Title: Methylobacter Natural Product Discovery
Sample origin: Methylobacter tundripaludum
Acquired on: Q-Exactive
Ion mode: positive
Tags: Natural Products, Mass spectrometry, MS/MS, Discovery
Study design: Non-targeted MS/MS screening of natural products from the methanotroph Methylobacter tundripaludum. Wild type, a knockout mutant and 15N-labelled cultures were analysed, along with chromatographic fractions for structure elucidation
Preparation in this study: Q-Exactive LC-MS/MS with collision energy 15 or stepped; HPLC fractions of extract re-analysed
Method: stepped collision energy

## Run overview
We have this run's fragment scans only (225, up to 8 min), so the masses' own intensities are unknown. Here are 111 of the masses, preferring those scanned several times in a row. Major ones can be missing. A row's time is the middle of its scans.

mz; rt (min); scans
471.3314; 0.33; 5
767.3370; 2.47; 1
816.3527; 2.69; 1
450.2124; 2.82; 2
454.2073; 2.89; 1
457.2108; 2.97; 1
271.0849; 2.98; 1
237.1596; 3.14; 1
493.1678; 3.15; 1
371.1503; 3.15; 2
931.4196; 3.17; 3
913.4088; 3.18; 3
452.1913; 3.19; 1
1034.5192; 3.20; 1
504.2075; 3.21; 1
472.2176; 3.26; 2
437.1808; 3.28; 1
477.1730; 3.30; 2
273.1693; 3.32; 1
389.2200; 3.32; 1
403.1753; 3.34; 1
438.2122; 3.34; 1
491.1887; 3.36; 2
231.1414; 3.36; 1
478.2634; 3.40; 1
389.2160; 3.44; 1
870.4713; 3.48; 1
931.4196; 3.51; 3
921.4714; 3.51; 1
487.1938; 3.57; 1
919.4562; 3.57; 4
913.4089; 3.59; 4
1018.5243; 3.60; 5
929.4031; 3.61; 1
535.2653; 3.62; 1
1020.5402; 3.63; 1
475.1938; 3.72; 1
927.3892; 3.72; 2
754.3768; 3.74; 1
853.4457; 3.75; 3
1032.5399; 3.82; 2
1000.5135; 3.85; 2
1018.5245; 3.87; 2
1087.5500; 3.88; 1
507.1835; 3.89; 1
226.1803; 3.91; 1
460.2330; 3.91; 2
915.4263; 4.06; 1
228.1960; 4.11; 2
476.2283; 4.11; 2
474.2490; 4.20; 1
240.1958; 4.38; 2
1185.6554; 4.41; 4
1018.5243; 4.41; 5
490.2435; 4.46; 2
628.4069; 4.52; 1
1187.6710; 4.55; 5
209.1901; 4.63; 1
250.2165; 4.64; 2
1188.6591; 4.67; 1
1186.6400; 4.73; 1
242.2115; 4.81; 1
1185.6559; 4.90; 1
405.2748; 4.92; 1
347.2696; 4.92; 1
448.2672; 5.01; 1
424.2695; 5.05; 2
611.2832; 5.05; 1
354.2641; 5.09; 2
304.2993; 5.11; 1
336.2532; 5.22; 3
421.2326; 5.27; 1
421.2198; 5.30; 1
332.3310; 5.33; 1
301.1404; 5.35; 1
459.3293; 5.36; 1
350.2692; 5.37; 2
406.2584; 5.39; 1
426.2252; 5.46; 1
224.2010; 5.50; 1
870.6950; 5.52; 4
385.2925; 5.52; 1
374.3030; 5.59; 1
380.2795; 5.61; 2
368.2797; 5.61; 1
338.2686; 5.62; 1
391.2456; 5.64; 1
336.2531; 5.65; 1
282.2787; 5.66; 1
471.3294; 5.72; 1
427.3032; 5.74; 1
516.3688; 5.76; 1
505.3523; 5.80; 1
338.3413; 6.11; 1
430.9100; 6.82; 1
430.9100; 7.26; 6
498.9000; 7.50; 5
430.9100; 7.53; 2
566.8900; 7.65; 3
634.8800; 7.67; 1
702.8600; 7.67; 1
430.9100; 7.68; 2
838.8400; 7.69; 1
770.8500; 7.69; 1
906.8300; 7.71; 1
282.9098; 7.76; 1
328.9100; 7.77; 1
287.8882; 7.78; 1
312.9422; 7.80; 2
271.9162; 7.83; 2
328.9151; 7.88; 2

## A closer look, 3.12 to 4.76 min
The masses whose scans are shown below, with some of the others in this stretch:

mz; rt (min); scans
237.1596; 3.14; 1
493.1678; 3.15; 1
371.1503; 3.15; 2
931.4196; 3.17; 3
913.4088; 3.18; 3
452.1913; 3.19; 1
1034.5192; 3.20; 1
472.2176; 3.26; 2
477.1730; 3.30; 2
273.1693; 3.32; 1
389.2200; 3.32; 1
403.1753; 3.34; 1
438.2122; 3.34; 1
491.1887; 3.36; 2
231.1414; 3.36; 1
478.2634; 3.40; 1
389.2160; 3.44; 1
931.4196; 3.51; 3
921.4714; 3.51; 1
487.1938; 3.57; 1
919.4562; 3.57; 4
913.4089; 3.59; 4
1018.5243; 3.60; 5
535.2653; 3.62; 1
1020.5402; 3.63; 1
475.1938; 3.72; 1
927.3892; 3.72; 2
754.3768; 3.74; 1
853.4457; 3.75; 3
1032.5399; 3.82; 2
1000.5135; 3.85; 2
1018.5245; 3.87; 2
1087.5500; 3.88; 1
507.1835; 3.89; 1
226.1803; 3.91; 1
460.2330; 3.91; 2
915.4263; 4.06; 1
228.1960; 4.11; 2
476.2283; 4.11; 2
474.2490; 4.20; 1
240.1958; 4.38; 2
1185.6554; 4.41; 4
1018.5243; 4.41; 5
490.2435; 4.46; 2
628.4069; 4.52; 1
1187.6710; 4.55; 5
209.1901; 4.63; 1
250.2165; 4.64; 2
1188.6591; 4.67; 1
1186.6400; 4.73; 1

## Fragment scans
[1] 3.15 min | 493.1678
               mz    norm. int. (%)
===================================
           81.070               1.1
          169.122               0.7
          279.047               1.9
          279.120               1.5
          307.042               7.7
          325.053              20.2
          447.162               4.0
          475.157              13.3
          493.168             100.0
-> Likely formula C22H30O11 ([M+Na]+, ion C22H30NaO11+).
Peak assignments:
- 81.070 C6H9+
- 279.047 C11H12NaO7+
- 279.120 C13H20NaO5+
- 307.042 C12H12NaO8+
- 325.053 C12H14NaO9+
- 447.162 C21H28NaO9+ (loss of CH2O2)
- 475.157 C22H28NaO10+ (loss of H2O)
- 493.168 C22H30NaO11+ precursor

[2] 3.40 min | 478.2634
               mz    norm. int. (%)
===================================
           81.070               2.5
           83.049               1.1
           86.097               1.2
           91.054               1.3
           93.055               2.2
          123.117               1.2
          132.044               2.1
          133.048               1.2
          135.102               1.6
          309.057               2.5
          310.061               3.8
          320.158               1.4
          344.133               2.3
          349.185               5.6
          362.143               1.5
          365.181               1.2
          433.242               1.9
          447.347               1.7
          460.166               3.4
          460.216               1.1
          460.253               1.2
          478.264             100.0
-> Mass differences fit H2O to 460.253, CH3NO to 433.242. Fragments with one fitting formula: 135.102 C6H15O3+, 123.117 C9H15+, 93.055 C3H9O3+, 91.054 C7H7+, 86.097 C5H12N+, 83.049 C5H7O+, 81.070 C6H9+.

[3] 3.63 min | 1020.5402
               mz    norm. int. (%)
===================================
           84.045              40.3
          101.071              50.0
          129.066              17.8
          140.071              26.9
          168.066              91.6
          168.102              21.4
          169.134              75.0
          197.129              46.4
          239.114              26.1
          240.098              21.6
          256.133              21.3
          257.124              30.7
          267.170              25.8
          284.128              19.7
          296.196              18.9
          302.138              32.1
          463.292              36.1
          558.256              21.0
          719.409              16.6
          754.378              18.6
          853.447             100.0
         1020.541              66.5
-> Fragments with one fitting formula: 169.134 C9H17N2O+, 168.066 C8H10NO3+, 140.071 C7H10NO2+, 129.066 C5H9N2O2+, 101.071 C4H9N2O+, 84.045 C4H6NO+.

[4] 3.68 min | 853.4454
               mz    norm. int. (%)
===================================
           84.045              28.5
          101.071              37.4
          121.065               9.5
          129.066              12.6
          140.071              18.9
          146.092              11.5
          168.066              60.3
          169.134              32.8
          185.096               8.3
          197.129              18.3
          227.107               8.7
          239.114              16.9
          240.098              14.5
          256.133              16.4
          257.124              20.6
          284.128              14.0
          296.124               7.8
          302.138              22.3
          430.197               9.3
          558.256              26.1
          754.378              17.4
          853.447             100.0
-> Tentative composition C42H61N8O11+.
Peak assignments:
- 84.045 C4H6NO+
- 101.071 C4H9N2O+
- 121.065 C8H9O+
- 129.066 C5H9N2O2+
- 140.071 C7H10NO2+
- 146.092 C5H12N3O2+
- 168.066 C8H10NO3+
- 169.134 C9H17N2O+
- 185.096 C13H13O+
- 197.129 C10H17N2O2+
- 227.107 C15H15O2+
- 240.098 C10H14N3O4+
- 256.133 C16H18NO2+
- 284.128 C17H18NO3+
- 296.124 C13H18N3O5+
- 302.138 C17H20NO4+
- 558.256 C27H36N5O8+
- 754.378 C37H52N7O10+ (loss of C5H9NO)
- 853.447 C42H61N8O11+ precursor

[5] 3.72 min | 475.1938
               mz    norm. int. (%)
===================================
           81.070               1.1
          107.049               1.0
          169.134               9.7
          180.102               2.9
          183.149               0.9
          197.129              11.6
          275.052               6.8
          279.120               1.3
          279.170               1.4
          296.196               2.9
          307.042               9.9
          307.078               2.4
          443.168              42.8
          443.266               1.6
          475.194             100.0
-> Formula candidates: C21H27N6O7+ 0.15. Mass differences fit CH4O to 443.168. Fragments with one fitting formula: 169.134 C9H17N2O+.

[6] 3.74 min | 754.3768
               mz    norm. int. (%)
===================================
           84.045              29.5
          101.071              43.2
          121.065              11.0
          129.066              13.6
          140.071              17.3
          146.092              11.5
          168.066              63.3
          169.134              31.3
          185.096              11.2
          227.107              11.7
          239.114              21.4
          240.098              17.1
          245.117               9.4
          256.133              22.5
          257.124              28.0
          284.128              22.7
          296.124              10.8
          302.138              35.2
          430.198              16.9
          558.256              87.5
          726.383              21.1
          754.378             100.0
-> Mass differences fit CO to 726.383. Fragments with one fitting formula: 169.134 C9H17N2O+, 168.066 C8H10NO3+, 146.092 C5H12N3O2+, 140.071 C7H10NO2+, 129.066 C5H9N2O2+, 121.065 C8H9O+, 101.071 C4H9N2O+, 84.045 C4H6NO+.

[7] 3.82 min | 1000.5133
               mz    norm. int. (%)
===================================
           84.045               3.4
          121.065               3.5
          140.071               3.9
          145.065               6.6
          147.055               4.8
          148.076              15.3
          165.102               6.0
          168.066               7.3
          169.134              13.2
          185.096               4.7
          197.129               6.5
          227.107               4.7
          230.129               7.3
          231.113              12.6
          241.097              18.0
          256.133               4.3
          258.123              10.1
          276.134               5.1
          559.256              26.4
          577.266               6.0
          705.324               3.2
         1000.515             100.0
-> Fragments with one fitting formula: 168.066 C8H10NO3+, 165.102 C9H13N2O+, 140.071 C7H10NO2+, 121.065 C8H9O+, 84.045 C4H6NO+.

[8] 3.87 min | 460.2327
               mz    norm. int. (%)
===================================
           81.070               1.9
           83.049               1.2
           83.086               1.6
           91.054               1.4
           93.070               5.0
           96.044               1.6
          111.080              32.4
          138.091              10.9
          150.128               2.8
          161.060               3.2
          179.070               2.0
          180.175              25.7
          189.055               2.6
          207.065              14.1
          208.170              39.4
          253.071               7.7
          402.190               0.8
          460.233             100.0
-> Formula candidates: C25H34NO7+ 0.80. If C25H34NO7+: fragment formulas: 253.071 C12H13O6+, 208.170 C13H22NO+, 207.065 C11H11O4+, 189.055 C11H9O3+, 180.175 C12H22N+, 179.070 C10H11O3+, 161.060 C10H9O2+, 150.128 C10H16N+, 111.080 C7H11O+, 93.070 C7H9+, 83.086 C6H11+, 81.070 C6H9+.

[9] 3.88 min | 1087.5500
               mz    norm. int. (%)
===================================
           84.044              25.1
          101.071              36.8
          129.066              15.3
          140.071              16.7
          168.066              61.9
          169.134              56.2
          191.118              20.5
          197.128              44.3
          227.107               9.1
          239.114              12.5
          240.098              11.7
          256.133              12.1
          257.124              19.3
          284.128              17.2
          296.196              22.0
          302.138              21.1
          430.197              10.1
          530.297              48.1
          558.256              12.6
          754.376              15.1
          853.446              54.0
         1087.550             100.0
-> Fragments with one fitting formula: 168.066 C8H10NO3+, 129.066 C5H9N2O2+, 101.071 C4H9N2O+, 84.044 C4H6NO+.

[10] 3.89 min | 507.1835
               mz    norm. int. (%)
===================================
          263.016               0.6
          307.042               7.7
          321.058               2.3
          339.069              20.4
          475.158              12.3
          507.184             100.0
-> Likely formula C23H32O11 ([M+Na]+, ion C23H32NaO11+).
Peak assignments:
- 307.042 C12H12NaO8+
- 321.058 C13H14NaO8+
- 339.069 C13H16NaO9+
- 475.158 C22H28NaO10+ (loss of CH4O)
- 507.184 C23H32NaO11+ precursor

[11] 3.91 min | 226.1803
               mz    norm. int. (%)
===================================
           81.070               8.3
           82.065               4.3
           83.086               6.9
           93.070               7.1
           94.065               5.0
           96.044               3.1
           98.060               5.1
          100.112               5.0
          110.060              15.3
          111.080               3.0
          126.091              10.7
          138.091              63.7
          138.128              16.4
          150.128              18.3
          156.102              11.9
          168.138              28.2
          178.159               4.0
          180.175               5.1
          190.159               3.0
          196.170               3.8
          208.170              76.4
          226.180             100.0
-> Composition C13H24NO2+; not identified further.
Peak assignments:
- 81.070 C6H9+
- 82.065 C5H8N+
- 83.086 C6H11+
- 93.070 C7H9+
- 94.065 C6H8N+
- 96.044 C5H6NO+
- 98.060 C5H8NO+
- 100.112 C6H14N+
- 110.060 C6H8NO+
- 126.091 C7H12NO+
- 138.091 C8H12NO+ (loss of C5H12O)
- 138.128 C9H16N+ (loss of C4H8O2)
- 150.128 C10H16N+ (loss of C3H8O2)
- 156.102 C8H14NO2+ (loss of C5H10)
- 168.138 C10H18NO+ (loss of C3H6O)
- 178.159 C12H20N+ (loss of CH4O2)
- 180.175 C12H22N+ (loss of CH2O2)
- 196.170 C12H22NO+ (loss of CH2O)
- 208.170 C13H22NO+ (loss of H2O)
- 226.180 C13H24NO2+ precursor

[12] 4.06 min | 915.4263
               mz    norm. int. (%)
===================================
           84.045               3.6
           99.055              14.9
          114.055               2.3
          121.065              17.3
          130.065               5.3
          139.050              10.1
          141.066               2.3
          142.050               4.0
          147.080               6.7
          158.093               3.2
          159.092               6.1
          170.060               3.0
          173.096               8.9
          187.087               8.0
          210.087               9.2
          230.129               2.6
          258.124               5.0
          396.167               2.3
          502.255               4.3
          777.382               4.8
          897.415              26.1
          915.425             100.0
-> Likely formula C46H58N8O12 ([M+H]+, ion C46H59N8O12+).
Peak assignments:
- 84.045 C4H6NO+
- 99.055 C4H7N2O+
- 114.055 C5H8NO2+
- 121.065 C8H9O+
- 130.065 C9H8N+
- 139.050 C6H7N2O2+
- 141.066 C6H9N2O2+
- 142.050 C6H8NO3+
- 147.080 C10H11O+
- 158.093 C6H12N3O2+
- 159.092 C10H11N2+
- 170.060 C11H8NO+
- 173.096 C12H13O+
- 187.087 C11H11N2O+
- 210.087 C9H12N3O3+
- 230.129 C13H16N3O+
- 258.124 C14H16N3O2+
- 897.415 C46H57N8O11+ (loss of H2O)
- 915.425 C46H59N8O12+ precursor

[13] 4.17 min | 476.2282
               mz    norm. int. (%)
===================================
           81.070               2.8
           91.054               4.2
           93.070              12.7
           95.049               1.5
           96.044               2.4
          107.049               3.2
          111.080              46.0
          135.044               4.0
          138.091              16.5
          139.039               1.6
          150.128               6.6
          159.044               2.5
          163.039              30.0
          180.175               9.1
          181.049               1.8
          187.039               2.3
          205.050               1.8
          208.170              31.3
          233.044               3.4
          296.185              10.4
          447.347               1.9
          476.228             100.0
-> Formula candidates: C25H34NO8+ 0.73. If C25H34NO8+: peaks explained: 296.185 C16H26NO4+, 233.044 C12H9O5+, 208.170 C13H22NO+, 187.039 C11H7O3+, 180.175 C12H22N+, 163.039 C9H7O3+, 159.044 C10H7O2+, 150.128 C10H16N+, 135.044 C8H7O2+, 111.080 C7H11O+, 107.049 C7H7O+, 93.070 C7H9+, 91.054 C7H7+, 81.070 C6H9+.

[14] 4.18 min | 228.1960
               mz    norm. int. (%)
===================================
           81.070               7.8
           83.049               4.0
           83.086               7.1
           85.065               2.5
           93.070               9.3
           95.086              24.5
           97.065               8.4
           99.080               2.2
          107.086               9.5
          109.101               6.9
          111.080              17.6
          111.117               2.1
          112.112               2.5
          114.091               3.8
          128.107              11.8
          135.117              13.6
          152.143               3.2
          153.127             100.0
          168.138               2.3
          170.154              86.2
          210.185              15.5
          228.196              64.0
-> Likely formula C13H25NO2 ([M+H]+, ion C13H26NO2+).
Peak assignments:
- 81.070 C6H9+
- 83.049 C5H7O+
- 83.086 C6H11+
- 93.070 C7H9+
- 95.086 C7H11+
- 97.065 C6H9O+
- 107.086 C8H11+
- 109.101 C8H13+
- 111.080 C7H11O+
- 128.107 C7H14NO+
- 135.117 C10H15+
- 153.127 C10H17O+ (loss of C3H9NO)
- 170.154 C10H20NO+ (loss of C3H6O)
- 210.185 C13H24NO+ (loss of H2O)
- 228.196 C13H26NO2+ precursor

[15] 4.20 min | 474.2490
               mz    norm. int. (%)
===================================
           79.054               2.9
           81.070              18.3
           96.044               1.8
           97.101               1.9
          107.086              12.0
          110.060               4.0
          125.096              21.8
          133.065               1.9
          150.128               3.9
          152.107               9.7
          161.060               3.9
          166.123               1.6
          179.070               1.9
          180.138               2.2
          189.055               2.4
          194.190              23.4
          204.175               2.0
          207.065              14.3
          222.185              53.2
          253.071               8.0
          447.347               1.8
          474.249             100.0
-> Likely formula C26H35NO7 ([M+H]+, ion C26H36NO7+).
Peak assignments:
- 79.054 C6H7+
- 81.070 C6H9+
- 107.086 C8H11+
- 110.060 C6H8NO+
- 125.096 C8H13O+
- 150.128 C10H16N+
- 152.107 C9H14NO+
- 161.060 C10H9O2+
- 180.138 C11H18NO+
- 189.055 C11H9O3+
- 194.190 C13H24N+
- 207.065 C11H11O4+
- 222.185 C14H24NO+
- 253.071 C12H13O6+
- 474.249 C26H36NO7+ precursor

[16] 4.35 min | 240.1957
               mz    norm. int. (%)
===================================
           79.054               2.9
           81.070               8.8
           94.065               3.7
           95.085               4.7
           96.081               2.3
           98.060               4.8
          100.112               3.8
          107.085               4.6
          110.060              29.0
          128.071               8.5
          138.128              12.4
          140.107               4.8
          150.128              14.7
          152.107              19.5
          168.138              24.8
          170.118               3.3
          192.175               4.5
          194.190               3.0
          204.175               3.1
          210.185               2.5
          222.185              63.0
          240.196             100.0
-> Composition C14H26NO2+; not identified further.
Peak assignments:
- 79.054 C6H7+
- 81.070 C6H9+
- 94.065 C6H8N+
- 95.085 C7H11+
- 98.060 C5H8NO+
- 100.112 C6H14N+
- 107.085 C8H11+
- 110.060 C6H8NO+
- 128.071 C6H10NO2+
- 138.128 C9H16N+
- 140.107 C8H14NO+
- 150.128 C10H16N+ (loss of C4H10O2)
- 152.107 C9H14NO+ (loss of C5H12O)
- 168.138 C10H18NO+ (loss of C4H8O)
- 170.118 C9H16NO2+ (loss of C5H10)
- 192.175 C13H22N+ (loss of CH4O2)
- 194.190 C13H24N+ (loss of CH2O2)
- 204.175 C14H22N+ (loss of 2 H2O)
- 222.185 C14H24NO+ (loss of H2O)
- 240.196 C14H26NO2+ precursor

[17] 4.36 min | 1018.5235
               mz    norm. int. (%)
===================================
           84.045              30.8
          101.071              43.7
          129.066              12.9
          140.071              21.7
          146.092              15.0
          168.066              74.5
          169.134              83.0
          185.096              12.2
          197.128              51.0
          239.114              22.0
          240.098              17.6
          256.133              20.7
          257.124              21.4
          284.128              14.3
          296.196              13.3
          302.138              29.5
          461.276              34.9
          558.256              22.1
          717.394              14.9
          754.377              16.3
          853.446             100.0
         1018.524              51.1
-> Fragments with one fitting formula: 146.092 C5H12N3O2+, 140.071 C7H10NO2+, 129.066 C5H9N2O2+, 101.071 C4H9N2O+, 84.045 C4H6NO+.

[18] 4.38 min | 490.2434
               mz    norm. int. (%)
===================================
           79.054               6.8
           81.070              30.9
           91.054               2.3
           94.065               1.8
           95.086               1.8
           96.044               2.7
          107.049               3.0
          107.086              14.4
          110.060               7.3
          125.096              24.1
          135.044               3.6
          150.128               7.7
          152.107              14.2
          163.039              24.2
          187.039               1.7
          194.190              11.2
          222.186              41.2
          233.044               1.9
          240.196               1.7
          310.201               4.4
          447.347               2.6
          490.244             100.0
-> Tentative composition C26H36NO8+.
Peak assignments:
- 79.054 C6H7+
- 81.070 C6H9+
- 91.054 C7H7+
- 94.065 C6H8N+
- 95.086 C7H11+
- 96.044 C5H6NO+
- 107.049 C7H7O+
- 107.086 C8H11+
- 110.060 C6H8NO+
- 125.096 C8H13O+
- 135.044 C8H7O2+
- 150.128 C10H16N+
- 152.107 C9H14NO+
- 163.039 C9H7O3+
- 187.039 C11H7O3+
- 194.190 C13H24N+
- 222.186 C14H24NO+
- 233.044 C12H9O5+
- 240.196 C14H26NO2+
- 310.201 C17H28NO4+
- 490.244 C26H36NO8+ precursor

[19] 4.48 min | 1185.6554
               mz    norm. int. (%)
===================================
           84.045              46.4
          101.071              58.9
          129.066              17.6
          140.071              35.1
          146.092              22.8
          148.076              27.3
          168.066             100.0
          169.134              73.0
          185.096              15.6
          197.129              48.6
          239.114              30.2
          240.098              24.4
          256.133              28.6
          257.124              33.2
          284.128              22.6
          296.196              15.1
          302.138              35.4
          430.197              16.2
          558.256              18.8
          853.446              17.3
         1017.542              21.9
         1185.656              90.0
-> Fragments with one fitting formula: 169.134 C9H17N2O+, 168.066 C8H10NO3+, 146.092 C5H12N3O2+, 140.071 C7H10NO2+, 129.066 C5H9N2O2+, 101.071 C4H9N2O+, 84.045 C4H6NO+.

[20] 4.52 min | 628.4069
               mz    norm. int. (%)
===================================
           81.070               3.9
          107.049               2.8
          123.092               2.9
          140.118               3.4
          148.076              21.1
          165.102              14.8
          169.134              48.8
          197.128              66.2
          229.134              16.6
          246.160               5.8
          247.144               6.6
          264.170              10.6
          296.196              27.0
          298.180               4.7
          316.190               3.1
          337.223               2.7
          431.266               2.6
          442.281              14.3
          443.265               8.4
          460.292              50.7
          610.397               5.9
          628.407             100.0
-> Tentative composition C34H54N5O6+.
Peak assignments:
- 81.070 C6H9+
- 107.049 C7H7O+
- 123.092 C7H11N2+
- 140.118 C7H14N3+
- 148.076 C9H10NO+
- 165.102 C9H13N2O+
- 169.134 C9H17N2O+
- 197.128 C10H17N2O2+
- 229.134 C14H17N2O+
- 246.160 C14H20N3O+
- 247.144 C14H19N2O2+
- 264.170 C14H22N3O2+
- 296.196 C15H26N3O3+
- 298.180 C19H24NO2+
- 316.190 C19H26NO3+
- 337.223 C17H29N4O3+
- 442.281 C24H36N5O3+
- 443.265 C24H35N4O4+
- 460.292 C24H38N5O4+
- 610.397 C34H52N5O5+ (loss of H2O)
- 628.407 C34H54N5O6+ precursor

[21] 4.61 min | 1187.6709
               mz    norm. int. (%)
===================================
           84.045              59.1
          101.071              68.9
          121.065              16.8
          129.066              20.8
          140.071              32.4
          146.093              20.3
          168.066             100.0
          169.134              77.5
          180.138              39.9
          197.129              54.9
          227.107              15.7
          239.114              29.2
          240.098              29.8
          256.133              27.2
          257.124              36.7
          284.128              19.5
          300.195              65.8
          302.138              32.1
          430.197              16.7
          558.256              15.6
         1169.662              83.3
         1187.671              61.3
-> Mass differences fit H2O to 1169.662. Fragments with one fitting formula: 169.134 C9H17N2O+, 168.066 C8H10NO3+, 146.093 C5H12N3O2+, 140.071 C7H10NO2+, 129.066 C5H9N2O2+, 121.065 C8H9O+, 101.071 C4H9N2O+, 84.045 C4H6NO+.

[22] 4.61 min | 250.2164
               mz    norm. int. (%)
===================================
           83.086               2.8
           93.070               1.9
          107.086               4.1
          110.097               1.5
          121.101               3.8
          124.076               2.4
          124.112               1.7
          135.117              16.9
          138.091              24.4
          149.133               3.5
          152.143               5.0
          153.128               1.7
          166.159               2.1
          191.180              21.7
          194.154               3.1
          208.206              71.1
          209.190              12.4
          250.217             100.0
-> Composition C16H28NO+; not identified further.
Peak assignments:
- 107.086 C8H11+
- 121.101 C9H13+
- 135.117 C10H15+
- 138.091 C8H12NO+
- 149.133 C11H17+
- 152.143 C10H18N+ (loss of C6H10O)
- 191.180 C14H23+ (loss of C2H5NO)
- 194.154 C12H20NO+ (loss of C4H8)
- 208.206 C14H26N+ (loss of C2H2O)
- 209.190 C14H25O+ (loss of C2H3N)
- 250.217 C16H28NO+ precursor

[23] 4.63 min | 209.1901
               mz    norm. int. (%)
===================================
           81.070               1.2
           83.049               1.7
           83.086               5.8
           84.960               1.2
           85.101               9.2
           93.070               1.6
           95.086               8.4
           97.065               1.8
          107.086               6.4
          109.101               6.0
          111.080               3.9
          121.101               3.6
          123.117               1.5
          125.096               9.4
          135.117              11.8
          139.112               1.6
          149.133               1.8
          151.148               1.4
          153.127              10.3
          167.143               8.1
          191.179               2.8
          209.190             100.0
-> Composition C14H25O+; not identified further.
Peak assignments:
- 81.070 C6H9+
- 83.049 C5H7O+
- 83.086 C6H11+
- 85.101 C6H13+
- 93.070 C7H9+
- 95.086 C7H11+
- 97.065 C6H9O+
- 107.086 C8H11+
- 109.101 C8H13+
- 111.080 C7H11O+ (loss of C7H14)
- 121.101 C9H13+ (loss of C5H12O)
- 123.117 C9H15+ (loss of C5H10O)
- 125.096 C8H13O+ (loss of C6H12)
- 135.117 C10H15+ (loss of C4H10O)
- 139.112 C9H15O+ (loss of C5H10)
- 149.133 C11H17+ (loss of C3H8O)
- 151.148 C11H19+ (loss of C3H6O)
- 153.127 C10H17O+ (loss of C4H8)
- 167.143 C11H19O+ (loss of C3H6)
- 191.179 C14H23+ (loss of H2O)
- 209.190 C14H25O+ precursor

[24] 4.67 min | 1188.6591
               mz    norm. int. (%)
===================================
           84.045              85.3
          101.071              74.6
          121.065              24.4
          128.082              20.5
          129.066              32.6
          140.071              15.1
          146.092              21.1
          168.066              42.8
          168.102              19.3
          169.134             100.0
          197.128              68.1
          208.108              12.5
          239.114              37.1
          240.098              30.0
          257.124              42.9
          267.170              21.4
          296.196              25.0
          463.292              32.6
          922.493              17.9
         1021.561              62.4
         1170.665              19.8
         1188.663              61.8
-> Fragments with one fitting formula: 146.092 C5H12N3O2+, 140.071 C7H10NO2+, 129.066 C5H9N2O2+, 128.082 C5H10N3O+, 121.065 C8H9O+, 101.071 C4H9N2O+, 84.045 C4H6NO+.

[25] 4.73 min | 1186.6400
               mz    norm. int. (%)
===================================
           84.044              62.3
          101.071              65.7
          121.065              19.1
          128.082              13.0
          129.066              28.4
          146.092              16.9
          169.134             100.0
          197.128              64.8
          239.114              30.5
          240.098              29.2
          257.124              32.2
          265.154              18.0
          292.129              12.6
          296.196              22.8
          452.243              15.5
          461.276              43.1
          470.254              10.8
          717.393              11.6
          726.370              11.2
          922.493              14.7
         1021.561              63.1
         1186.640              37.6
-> Fragments with one fitting formula: 146.092 C5H12N3O2+, 129.066 C5H9N2O2+, 128.082 C5H10N3O+, 101.071 C4H9N2O+, 84.044 C4H6NO+.

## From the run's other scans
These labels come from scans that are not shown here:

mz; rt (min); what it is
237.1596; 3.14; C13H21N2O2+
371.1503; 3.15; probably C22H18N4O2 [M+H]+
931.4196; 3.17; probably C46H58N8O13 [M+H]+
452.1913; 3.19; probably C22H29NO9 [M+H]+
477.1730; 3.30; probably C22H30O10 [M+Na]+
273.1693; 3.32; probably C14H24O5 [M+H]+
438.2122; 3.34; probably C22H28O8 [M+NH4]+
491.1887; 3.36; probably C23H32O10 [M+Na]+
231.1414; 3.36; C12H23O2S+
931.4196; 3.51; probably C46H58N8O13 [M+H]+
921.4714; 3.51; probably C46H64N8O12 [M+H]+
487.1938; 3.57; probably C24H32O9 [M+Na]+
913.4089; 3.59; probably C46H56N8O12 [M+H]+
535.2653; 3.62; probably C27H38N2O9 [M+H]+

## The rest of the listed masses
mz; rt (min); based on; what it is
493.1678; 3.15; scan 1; probably C22H30O11 [M+Na]+
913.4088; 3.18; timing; probably [M+H-H2O]+ of the molecule that gives 931.4196 (C46H58N8O13)
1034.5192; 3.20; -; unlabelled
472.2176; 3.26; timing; probably [M+NH4]+ of the molecule that gives 477.1730 (C22H30O10)
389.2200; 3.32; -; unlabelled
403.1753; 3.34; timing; probably [M+H-H2O]+ of the molecule that gives 438.2122 (C22H28O8)
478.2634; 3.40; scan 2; unlabelled
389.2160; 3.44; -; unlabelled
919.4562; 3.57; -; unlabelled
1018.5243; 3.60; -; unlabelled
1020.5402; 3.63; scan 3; unlabelled
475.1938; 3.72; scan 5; unlabelled
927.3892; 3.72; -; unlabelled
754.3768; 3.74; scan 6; unlabelled
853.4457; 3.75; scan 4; tentatively C42H61N8O11+
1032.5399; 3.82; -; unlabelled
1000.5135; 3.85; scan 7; unlabelled
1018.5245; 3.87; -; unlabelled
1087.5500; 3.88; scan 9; unlabelled
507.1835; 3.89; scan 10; probably C23H32O11 [M+Na]+
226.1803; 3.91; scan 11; C13H24NO2+
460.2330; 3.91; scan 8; unlabelled
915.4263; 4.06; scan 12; probably C46H58N8O12 [M+H]+
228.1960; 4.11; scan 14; probably C13H25NO2 [M+H]+
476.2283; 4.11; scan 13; unlabelled
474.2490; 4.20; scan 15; probably C26H35NO7 [M+H]+
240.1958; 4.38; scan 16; C14H26NO2+
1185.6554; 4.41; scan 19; unlabelled
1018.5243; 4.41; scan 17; unlabelled
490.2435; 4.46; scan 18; tentatively C26H36NO8+
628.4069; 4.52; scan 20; tentatively C34H54N5O6+
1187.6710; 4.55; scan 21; unlabelled
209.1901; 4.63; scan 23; C14H25O+
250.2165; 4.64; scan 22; C16H28NO+
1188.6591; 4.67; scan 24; unlabelled
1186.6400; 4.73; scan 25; unlabelled

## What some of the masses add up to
- At 3.17 min, 2 masses probably come from one molecule, C46H58N8O13: 931.4196 [M+H]+ and 913.4088 [M+H-H2O]+.
- At 3.30 min, 2 masses probably come from one molecule, C22H30O10: 477.1730 [M+Na]+ and 472.2176 [M+NH4]+.
- At 3.34 min, 2 masses probably come from one molecule, C22H28O8: 438.2122 [M+NH4]+ and 403.1753 [M+H-H2O]+.